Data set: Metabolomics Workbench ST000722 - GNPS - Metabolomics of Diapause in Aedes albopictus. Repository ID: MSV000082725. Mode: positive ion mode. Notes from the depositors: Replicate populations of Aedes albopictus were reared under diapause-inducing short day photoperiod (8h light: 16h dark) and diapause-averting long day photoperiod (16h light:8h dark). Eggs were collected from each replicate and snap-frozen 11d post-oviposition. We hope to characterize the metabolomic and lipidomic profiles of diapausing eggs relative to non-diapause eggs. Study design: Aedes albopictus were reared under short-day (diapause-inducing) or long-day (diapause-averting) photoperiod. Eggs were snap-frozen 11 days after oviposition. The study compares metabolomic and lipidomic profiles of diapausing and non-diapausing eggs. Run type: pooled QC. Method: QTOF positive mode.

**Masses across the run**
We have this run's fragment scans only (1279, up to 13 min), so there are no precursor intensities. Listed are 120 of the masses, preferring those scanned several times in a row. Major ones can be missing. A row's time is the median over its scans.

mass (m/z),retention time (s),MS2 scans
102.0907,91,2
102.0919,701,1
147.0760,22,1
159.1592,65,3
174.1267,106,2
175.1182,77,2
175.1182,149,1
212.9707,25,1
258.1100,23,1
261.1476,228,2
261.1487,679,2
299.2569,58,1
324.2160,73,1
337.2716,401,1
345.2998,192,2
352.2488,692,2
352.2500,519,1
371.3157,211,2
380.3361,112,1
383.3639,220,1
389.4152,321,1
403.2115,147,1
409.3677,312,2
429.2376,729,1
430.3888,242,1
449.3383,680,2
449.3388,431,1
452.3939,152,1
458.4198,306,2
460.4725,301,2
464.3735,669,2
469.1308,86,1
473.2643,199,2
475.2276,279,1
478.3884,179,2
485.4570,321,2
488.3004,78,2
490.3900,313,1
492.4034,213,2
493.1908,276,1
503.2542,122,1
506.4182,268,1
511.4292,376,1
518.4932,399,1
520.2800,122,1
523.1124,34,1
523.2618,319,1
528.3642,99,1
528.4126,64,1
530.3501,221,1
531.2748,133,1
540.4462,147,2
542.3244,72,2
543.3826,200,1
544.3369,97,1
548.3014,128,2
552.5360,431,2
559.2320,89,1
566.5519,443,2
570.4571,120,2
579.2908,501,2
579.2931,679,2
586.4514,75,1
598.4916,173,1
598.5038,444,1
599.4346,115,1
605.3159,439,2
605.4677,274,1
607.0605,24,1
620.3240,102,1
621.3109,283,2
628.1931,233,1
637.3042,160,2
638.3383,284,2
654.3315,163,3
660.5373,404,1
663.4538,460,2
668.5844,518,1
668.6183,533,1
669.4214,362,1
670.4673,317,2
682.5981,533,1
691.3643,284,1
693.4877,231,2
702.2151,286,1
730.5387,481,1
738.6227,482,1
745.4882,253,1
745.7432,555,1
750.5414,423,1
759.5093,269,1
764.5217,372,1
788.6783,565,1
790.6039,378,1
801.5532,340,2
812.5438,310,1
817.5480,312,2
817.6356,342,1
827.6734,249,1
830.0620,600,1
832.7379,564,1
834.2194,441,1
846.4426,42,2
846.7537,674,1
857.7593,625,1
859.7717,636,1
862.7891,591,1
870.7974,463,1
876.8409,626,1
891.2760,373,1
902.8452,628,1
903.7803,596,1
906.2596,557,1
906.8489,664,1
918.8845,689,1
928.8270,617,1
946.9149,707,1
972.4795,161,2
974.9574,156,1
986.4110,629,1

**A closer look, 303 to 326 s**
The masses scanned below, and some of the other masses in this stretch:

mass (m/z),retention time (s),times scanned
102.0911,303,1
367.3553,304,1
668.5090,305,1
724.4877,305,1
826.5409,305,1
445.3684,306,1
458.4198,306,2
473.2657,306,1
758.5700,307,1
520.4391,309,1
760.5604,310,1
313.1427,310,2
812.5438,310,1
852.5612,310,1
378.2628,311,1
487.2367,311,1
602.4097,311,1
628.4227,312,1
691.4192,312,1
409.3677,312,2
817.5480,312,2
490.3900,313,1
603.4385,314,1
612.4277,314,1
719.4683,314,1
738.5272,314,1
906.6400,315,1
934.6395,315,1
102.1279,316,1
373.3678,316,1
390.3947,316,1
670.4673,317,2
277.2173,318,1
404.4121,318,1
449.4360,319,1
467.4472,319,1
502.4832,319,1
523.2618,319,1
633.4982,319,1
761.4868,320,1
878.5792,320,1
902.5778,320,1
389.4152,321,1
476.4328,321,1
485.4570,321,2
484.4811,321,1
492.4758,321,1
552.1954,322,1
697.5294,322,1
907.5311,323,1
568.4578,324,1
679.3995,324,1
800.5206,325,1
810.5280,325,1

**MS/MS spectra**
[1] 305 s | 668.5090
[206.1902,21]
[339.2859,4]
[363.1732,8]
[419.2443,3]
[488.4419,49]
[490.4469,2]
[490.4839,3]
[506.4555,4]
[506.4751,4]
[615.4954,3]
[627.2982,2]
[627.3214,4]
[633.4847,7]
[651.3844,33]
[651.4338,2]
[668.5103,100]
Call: Probably HexCer 32:3;O2, C38H69NO8, as [M+H]+. (p = 0.76).
Annotated peaks: m/z 206.1902 C14H24N+; m/z 506.4555 C32H60NO3+; m/z 506.4751 C36H60N+; m/z 668.5103 C38H70NO8+ precursor

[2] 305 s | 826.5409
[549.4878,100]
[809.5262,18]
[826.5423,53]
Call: Ion C41H81NO13P+, likely [M+NH4]+ of C41H77O13P; structure open. (p = 0.78).
Annotated peaks: m/z 549.4878 C35H65O4+; m/z 826.5423 C41H81NO13P+ precursor

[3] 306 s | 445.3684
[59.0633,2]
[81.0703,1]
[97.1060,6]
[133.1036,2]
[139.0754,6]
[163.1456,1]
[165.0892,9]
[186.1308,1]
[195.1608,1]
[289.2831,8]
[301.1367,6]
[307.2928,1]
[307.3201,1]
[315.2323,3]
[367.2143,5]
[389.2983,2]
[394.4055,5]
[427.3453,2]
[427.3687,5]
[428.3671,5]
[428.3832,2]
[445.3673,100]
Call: Tentative composition C29H49O3+. A better scan would help confirm this.

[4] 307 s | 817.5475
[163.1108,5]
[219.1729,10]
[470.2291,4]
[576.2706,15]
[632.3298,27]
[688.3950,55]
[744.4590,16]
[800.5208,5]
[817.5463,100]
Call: Tentative composition C48H73N4O7+. A better scan would help confirm this. (p = 0.71).
Annotated peaks: m/z 163.1108 C11H15O+; m/z 576.2706 C32H38N3O7+; m/z 632.3298 C36H46N3O7+; m/z 688.3950 C40H54N3O7+; m/z 744.4590 C44H62N3O7+ (C4H11N lost); m/z 800.5208 C48H70N3O7+ (NH3 lost); m/z 817.5463 C48H73N4O7+ precursor

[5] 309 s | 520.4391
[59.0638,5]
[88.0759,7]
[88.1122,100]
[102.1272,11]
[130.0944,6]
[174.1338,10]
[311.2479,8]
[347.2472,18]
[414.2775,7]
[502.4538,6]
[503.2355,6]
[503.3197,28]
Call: By mass alone: 174.1338 C6H16N5O+, 102.1272 C6H16N+, 88.1122 C5H14N+, 88.0759 C4H10NO+.

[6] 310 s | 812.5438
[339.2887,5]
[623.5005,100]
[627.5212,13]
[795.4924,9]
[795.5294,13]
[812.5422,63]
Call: Lipid: PG 38:6 (C44H75O10P, [M+NH4]+).
Annotated peaks: m/z 339.2887 C21H39O3+; m/z 812.5422 C44H79NO10P+ precursor

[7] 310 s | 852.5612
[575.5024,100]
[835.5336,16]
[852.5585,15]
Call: Ion C43H83NO13P+, likely [M+NH4]+ of C43H79O13P; structure open. (p = 0.97). Likely class: Glycerophospholipids.
Annotated peaks: m/z 575.5024 C37H67O4+; m/z 835.5336 C43H80O13P+ (NH3 lost); m/z 852.5585 C43H83NO13P+ precursor

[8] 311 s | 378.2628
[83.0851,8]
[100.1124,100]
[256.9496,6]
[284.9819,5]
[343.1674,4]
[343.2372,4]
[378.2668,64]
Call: Ion C22H36NO4+, likely [M+H]+ of C22H35NO4; structure open. (p = 0.84). Likely class: Benzene and substituted derivatives. A better scan would help confirm this.
Annotated peaks: m/z 83.0851 C6H11+; m/z 100.1124 C6H14N+; m/z 378.2668 C22H36NO4+ precursor

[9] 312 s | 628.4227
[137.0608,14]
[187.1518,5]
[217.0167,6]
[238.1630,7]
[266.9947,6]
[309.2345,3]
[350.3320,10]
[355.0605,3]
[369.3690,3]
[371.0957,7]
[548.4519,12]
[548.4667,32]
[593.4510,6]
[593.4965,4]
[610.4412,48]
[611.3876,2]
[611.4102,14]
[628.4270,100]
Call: Mass differences fit SO3 to 548.4667, HPO3 to 548.4519.

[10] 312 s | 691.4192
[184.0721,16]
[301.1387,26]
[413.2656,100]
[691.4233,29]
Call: Tentative composition C40H60NaO8+. (p = 0.65).
Annotated peaks: m/z 301.1387 C16H22NaO4+; m/z 691.4233 C40H60NaO8+ precursor

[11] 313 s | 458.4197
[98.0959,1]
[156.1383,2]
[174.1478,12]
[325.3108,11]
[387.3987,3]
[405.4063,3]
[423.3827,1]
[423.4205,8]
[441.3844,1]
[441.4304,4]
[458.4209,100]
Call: Tentative composition C27H56NO4+. A better scan would help confirm this. (p = 0.66).
Annotated peaks: m/z 98.0959 C6H12N+; m/z 156.1383 C9H18NO+; m/z 174.1478 C9H20NO2+; m/z 325.3108 C21H41O2+; m/z 423.3827 C27H51O3+ (H2O + NH3 lost); m/z 458.4209 C27H56NO4+ precursor

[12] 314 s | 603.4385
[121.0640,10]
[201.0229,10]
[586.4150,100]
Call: Formula candidates: C32H63N2O6S+, score 0.09.

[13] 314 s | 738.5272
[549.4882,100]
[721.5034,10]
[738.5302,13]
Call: Tentative composition C38H77NO10P+. (p = 0.68).
Annotated peaks: m/z 549.4882 C35H65O4+; m/z 721.5034 C38H74O10P+ (NH3 lost); m/z 738.5302 C38H77NO10P+ precursor

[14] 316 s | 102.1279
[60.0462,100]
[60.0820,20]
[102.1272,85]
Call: Tentative composition C6H16N+.

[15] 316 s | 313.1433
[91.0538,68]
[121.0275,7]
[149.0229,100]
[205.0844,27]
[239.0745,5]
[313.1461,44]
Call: [M+H]+ of C19H20O4; probably Benzyl butyl phthalate, CCCCOC(=O)c1ccccc1C(=O)OCc1ccccc1 or a near isomer. (p = 0.81). Likely class: Benzene and substituted derivatives.
Ranked candidates for C19H20O4 [M+H]+: Benzyl butyl phthalate, CCCCOC(=O)c1ccccc1C(=O)OCc1ccccc1 (0.45); not listed (0.55)
Annotated peaks: m/z 91.0538 C7H7+; m/z 121.0275 C7H5O2+; m/z 149.0229 C8H5O3+; m/z 205.0844 C12H13O3+; m/z 313.1461 C19H21O4+ precursor

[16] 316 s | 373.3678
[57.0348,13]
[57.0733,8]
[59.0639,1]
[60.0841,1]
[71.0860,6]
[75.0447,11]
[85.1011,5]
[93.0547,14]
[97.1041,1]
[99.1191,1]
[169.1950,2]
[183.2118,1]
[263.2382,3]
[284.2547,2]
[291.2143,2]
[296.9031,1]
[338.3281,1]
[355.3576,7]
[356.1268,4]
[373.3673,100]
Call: Tentatively the lipid MG O-20:0 (C23H48O3, [M+H]+). A better scan would help confirm this. (p = 0.69).
Annotated peaks: m/z 71.0860 C5H11+; m/z 75.0447 C3H7O2+; m/z 85.1011 C6H13+; m/z 93.0547 C3H9O3+; m/z 169.1950 C12H25+; m/z 183.2118 C13H27+; m/z 355.3576 C23H47O2+ (H2O lost); m/z 373.3673 C23H49O3+ precursor

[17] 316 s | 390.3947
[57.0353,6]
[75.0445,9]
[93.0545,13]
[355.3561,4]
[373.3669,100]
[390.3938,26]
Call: Appears at about the same time as scan 16, and together they fit one molecule, C23H48O3, as [M+H]+ there and [M+NH4]+ here. Probably MG O-20:0, C23H48O3, as [M+NH4]+. (p = 0.79).
Annotated peaks: m/z 75.0445 C3H7O2+; m/z 93.0545 C3H9O3+; m/z 355.3561 C23H47O2+ (H2O + NH3 lost); m/z 373.3669 C23H49O3+ (NH3 lost); m/z 390.3938 C23H52NO3+ precursor

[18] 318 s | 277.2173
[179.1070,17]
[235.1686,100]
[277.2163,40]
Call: The ion is C18H29O2+. May be an in-source fragment. (p = 0.99).
Annotated peaks: m/z 179.1070 C11H15O2+ (C7H14 lost); m/z 235.1686 C15H23O2+ (C3H6 lost); m/z 277.2163 C18H29O2+ precursor

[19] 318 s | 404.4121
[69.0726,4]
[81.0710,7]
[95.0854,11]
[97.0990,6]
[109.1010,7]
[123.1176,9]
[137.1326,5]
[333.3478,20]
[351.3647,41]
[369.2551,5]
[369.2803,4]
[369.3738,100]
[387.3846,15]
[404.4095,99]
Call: Ion C24H54NO3+, likely [M+NH4]+ of C24H50O3; structure open. (p = 0.86).
Ranked candidates for C24H50O3 [M+NH4]+: CCCCCCCCCCCCCCCCCCCCCC(O)C(O)CO (in silico) (0.05); OCCCCCCCCCCCCCCCCCCCCCCC(O)CO (in silico) (0.03); 18,20-dimethyldocosane-1,19,21-triol, CC(O)C(C)C(O)C(C)CCCCCCCCCCCCCCCCCO (0.03); not listed (0.89)
Annotated peaks: m/z 81.0710 C6H9+; m/z 95.0854 C7H11+; m/z 109.1010 C8H13+; m/z 123.1176 C9H15+; m/z 137.1326 C10H17+; m/z 369.3738 C24H49O2+ (H2O + NH3 lost); m/z 387.3846 C24H51O3+ (NH3 lost); m/z 404.4095 C24H54NO3+ precursor

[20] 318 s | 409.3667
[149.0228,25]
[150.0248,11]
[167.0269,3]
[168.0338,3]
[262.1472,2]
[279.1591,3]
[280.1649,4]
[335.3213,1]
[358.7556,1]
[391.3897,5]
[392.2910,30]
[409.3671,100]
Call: Tentative composition C24H50NaO3+. Another ion of the same compound would help confirm this.

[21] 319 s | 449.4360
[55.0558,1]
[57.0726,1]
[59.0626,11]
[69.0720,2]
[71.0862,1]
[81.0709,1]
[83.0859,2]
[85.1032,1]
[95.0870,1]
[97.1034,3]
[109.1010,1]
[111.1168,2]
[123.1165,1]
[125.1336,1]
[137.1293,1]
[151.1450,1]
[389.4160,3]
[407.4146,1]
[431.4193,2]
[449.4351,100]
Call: The ion is C30H57O2+. Another ion of the same compound would help confirm this.

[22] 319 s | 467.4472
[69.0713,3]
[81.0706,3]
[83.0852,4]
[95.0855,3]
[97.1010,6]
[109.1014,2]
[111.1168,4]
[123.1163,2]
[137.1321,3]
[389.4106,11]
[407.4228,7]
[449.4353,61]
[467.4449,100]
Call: The ion is C30H59O3+. (p = 0.98). Likely class: Fatty Acyls.
Annotated peaks: m/z 81.0706 C6H9+; m/z 83.0852 C6H11+; m/z 95.0855 C7H11+; m/z 97.1010 C7H13+; m/z 109.1014 C8H13+; m/z 111.1168 C8H15+; m/z 123.1163 C9H15+; m/z 137.1321 C10H17+; m/z 389.4106 C28H53+ (C2H6O3 lost); m/z 407.4228 C28H55O+ (C2H4O2 lost); m/z 449.4353 C30H57O2+ (H2O lost); m/z 467.4449 C30H59O3+ precursor

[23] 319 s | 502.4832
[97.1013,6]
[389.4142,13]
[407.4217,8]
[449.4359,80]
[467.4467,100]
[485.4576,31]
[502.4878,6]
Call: Ion C30H64NO4+, likely [M+NH4]+ of C30H60O4; structure open. (p = 0.99).
Annotated peaks: m/z 97.1013 C7H13+; m/z 389.4142 C28H53+; m/z 407.4217 C28H55O+; m/z 449.4359 C30H57O2+ (2 H2O + NH3 lost); m/z 467.4467 C30H59O3+ (H2O + NH3 lost); m/z 485.4576 C30H61O4+ (NH3 lost); m/z 502.4878 C30H64NO4+ precursor

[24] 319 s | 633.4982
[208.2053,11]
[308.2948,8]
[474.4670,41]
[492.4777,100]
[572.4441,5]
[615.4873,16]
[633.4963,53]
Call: Probably PE-Cer 32:1;O2, C34H69N2O6P, as [M+H]+. (p = 0.74).
Annotated peaks: m/z 208.2053 C14H26N+; m/z 308.2948 C20H38NO+; m/z 474.4670 C32H60NO+; m/z 492.4777 C32H62NO2+; m/z 572.4441 C32H63NO5P+ (C2H7NO lost); m/z 615.4873 C34H68N2O5P+ (H2O lost); m/z 633.4963 C34H70N2O6P+ precursor

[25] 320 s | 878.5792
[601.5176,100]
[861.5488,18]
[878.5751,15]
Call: Ion C45H85NO13P+, likely [M+NH4]+ of C45H81O13P; structure open. (p = 0.95). Likely class: Glycerophospholipids.
Annotated peaks: m/z 601.5176 C39H69O4+; m/z 861.5488 C45H82O13P+ (NH3 lost); m/z 878.5751 C45H85NO13P+ precursor

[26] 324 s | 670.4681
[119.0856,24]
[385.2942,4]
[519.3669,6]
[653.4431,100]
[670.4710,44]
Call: Ion C40H64NO7+, likely [M+NH4]+ of C40H60O7; structure open. (p = 0.78).
Annotated peaks: m/z 119.0856 C9H11+; m/z 385.2942 C22H41O5+; m/z 519.3669 C31H51O6+; m/z 653.4431 C40H61O7+ (NH3 lost); m/z 670.4710 C40H64NO7+ precursor

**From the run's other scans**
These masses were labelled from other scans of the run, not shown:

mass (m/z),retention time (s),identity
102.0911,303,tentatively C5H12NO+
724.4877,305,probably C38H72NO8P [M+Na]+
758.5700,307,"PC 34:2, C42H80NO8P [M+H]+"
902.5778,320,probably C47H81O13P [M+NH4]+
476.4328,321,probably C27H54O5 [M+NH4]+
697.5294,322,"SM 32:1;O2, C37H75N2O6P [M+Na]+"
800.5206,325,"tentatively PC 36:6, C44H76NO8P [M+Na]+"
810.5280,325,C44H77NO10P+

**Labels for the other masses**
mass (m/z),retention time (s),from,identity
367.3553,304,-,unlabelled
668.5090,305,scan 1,"likely HexCer 32:3;O2, C38H69NO8 [M+H]+"
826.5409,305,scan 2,probably C41H77O13P [M+NH4]+
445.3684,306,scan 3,tentatively C29H49O3+
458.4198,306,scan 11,tentatively C27H56NO4+
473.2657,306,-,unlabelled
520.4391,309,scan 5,unlabelled
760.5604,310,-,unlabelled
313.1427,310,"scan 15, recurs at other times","likely Benzyl butyl phthalate or an isomer, C19H20O4 [M+H]+, usually a lab contaminant (perhaps background, or a peak's tail)"
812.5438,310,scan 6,"PG 38:6 or its isomer BMP, C44H75O10P [M+NH4]+"
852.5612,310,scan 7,probably C43H79O13P [M+NH4]+
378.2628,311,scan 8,probably C22H35NO4 [M+H]+
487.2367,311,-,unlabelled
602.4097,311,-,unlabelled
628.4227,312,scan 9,unlabelled
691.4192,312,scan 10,tentatively C40H60NaO8+
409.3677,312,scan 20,tentatively C24H50NaO3+
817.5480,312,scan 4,tentatively C48H73N4O7+
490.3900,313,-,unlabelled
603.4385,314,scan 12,unlabelled
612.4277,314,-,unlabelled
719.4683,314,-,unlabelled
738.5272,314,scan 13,tentatively C38H77NO10P+
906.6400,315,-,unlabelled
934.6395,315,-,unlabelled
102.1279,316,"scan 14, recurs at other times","tentatively C6H16N+ (perhaps background, or a peak's tail)"
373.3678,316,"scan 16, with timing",probably [M+H]+ of the molecule that gives 390.3947 (likely MG O-20:0)
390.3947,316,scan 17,"likely MG O-20:0, C23H48O3 [M+NH4]+"
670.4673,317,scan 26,probably C40H60O7 [M+NH4]+
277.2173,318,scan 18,C18H29O2+
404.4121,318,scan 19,probably C24H50O3 [M+NH4]+
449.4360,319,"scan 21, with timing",probably [M+H-2H2O]+ of the molecule that gives 502.4832 (C30H60O4)
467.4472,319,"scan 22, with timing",probably [M+H-H2O]+ of the molecule that gives 502.4832 (C30H60O4)
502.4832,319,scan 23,probably C30H60O4 [M+NH4]+
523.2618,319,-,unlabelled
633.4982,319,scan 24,"likely PE-Cer 32:1;O2, C34H69N2O6P [M+H]+"
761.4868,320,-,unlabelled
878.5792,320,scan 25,probably C45H81O13P [M+NH4]+
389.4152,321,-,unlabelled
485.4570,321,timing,probably [M+H]+ of the molecule that gives 502.4832 (C30H60O4)
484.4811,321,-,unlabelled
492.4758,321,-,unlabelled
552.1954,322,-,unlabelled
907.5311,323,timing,probably [M+Na]+ of the molecule that gives 902.5778 (C47H81O13P)
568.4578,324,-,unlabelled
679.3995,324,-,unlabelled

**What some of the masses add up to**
- At 316 s, 2 masses probably come from one molecule, likely MG O-20:0 (C23H48O3): 390.3947 [M+NH4]+ and 373.3678 [M+H]+.
- At 319 s, 4 masses probably come from one molecule, C30H60O4: 502.4832 [M+NH4]+, 485.4570 [M+H]+, 467.4472 [M+H-H2O]+ and 449.4360 [M+H-2H2O]+.
- At 320 s, 2 masses probably come from one molecule, C47H81O13P: 902.5778 [M+NH4]+ and 907.5311 [M+Na]+.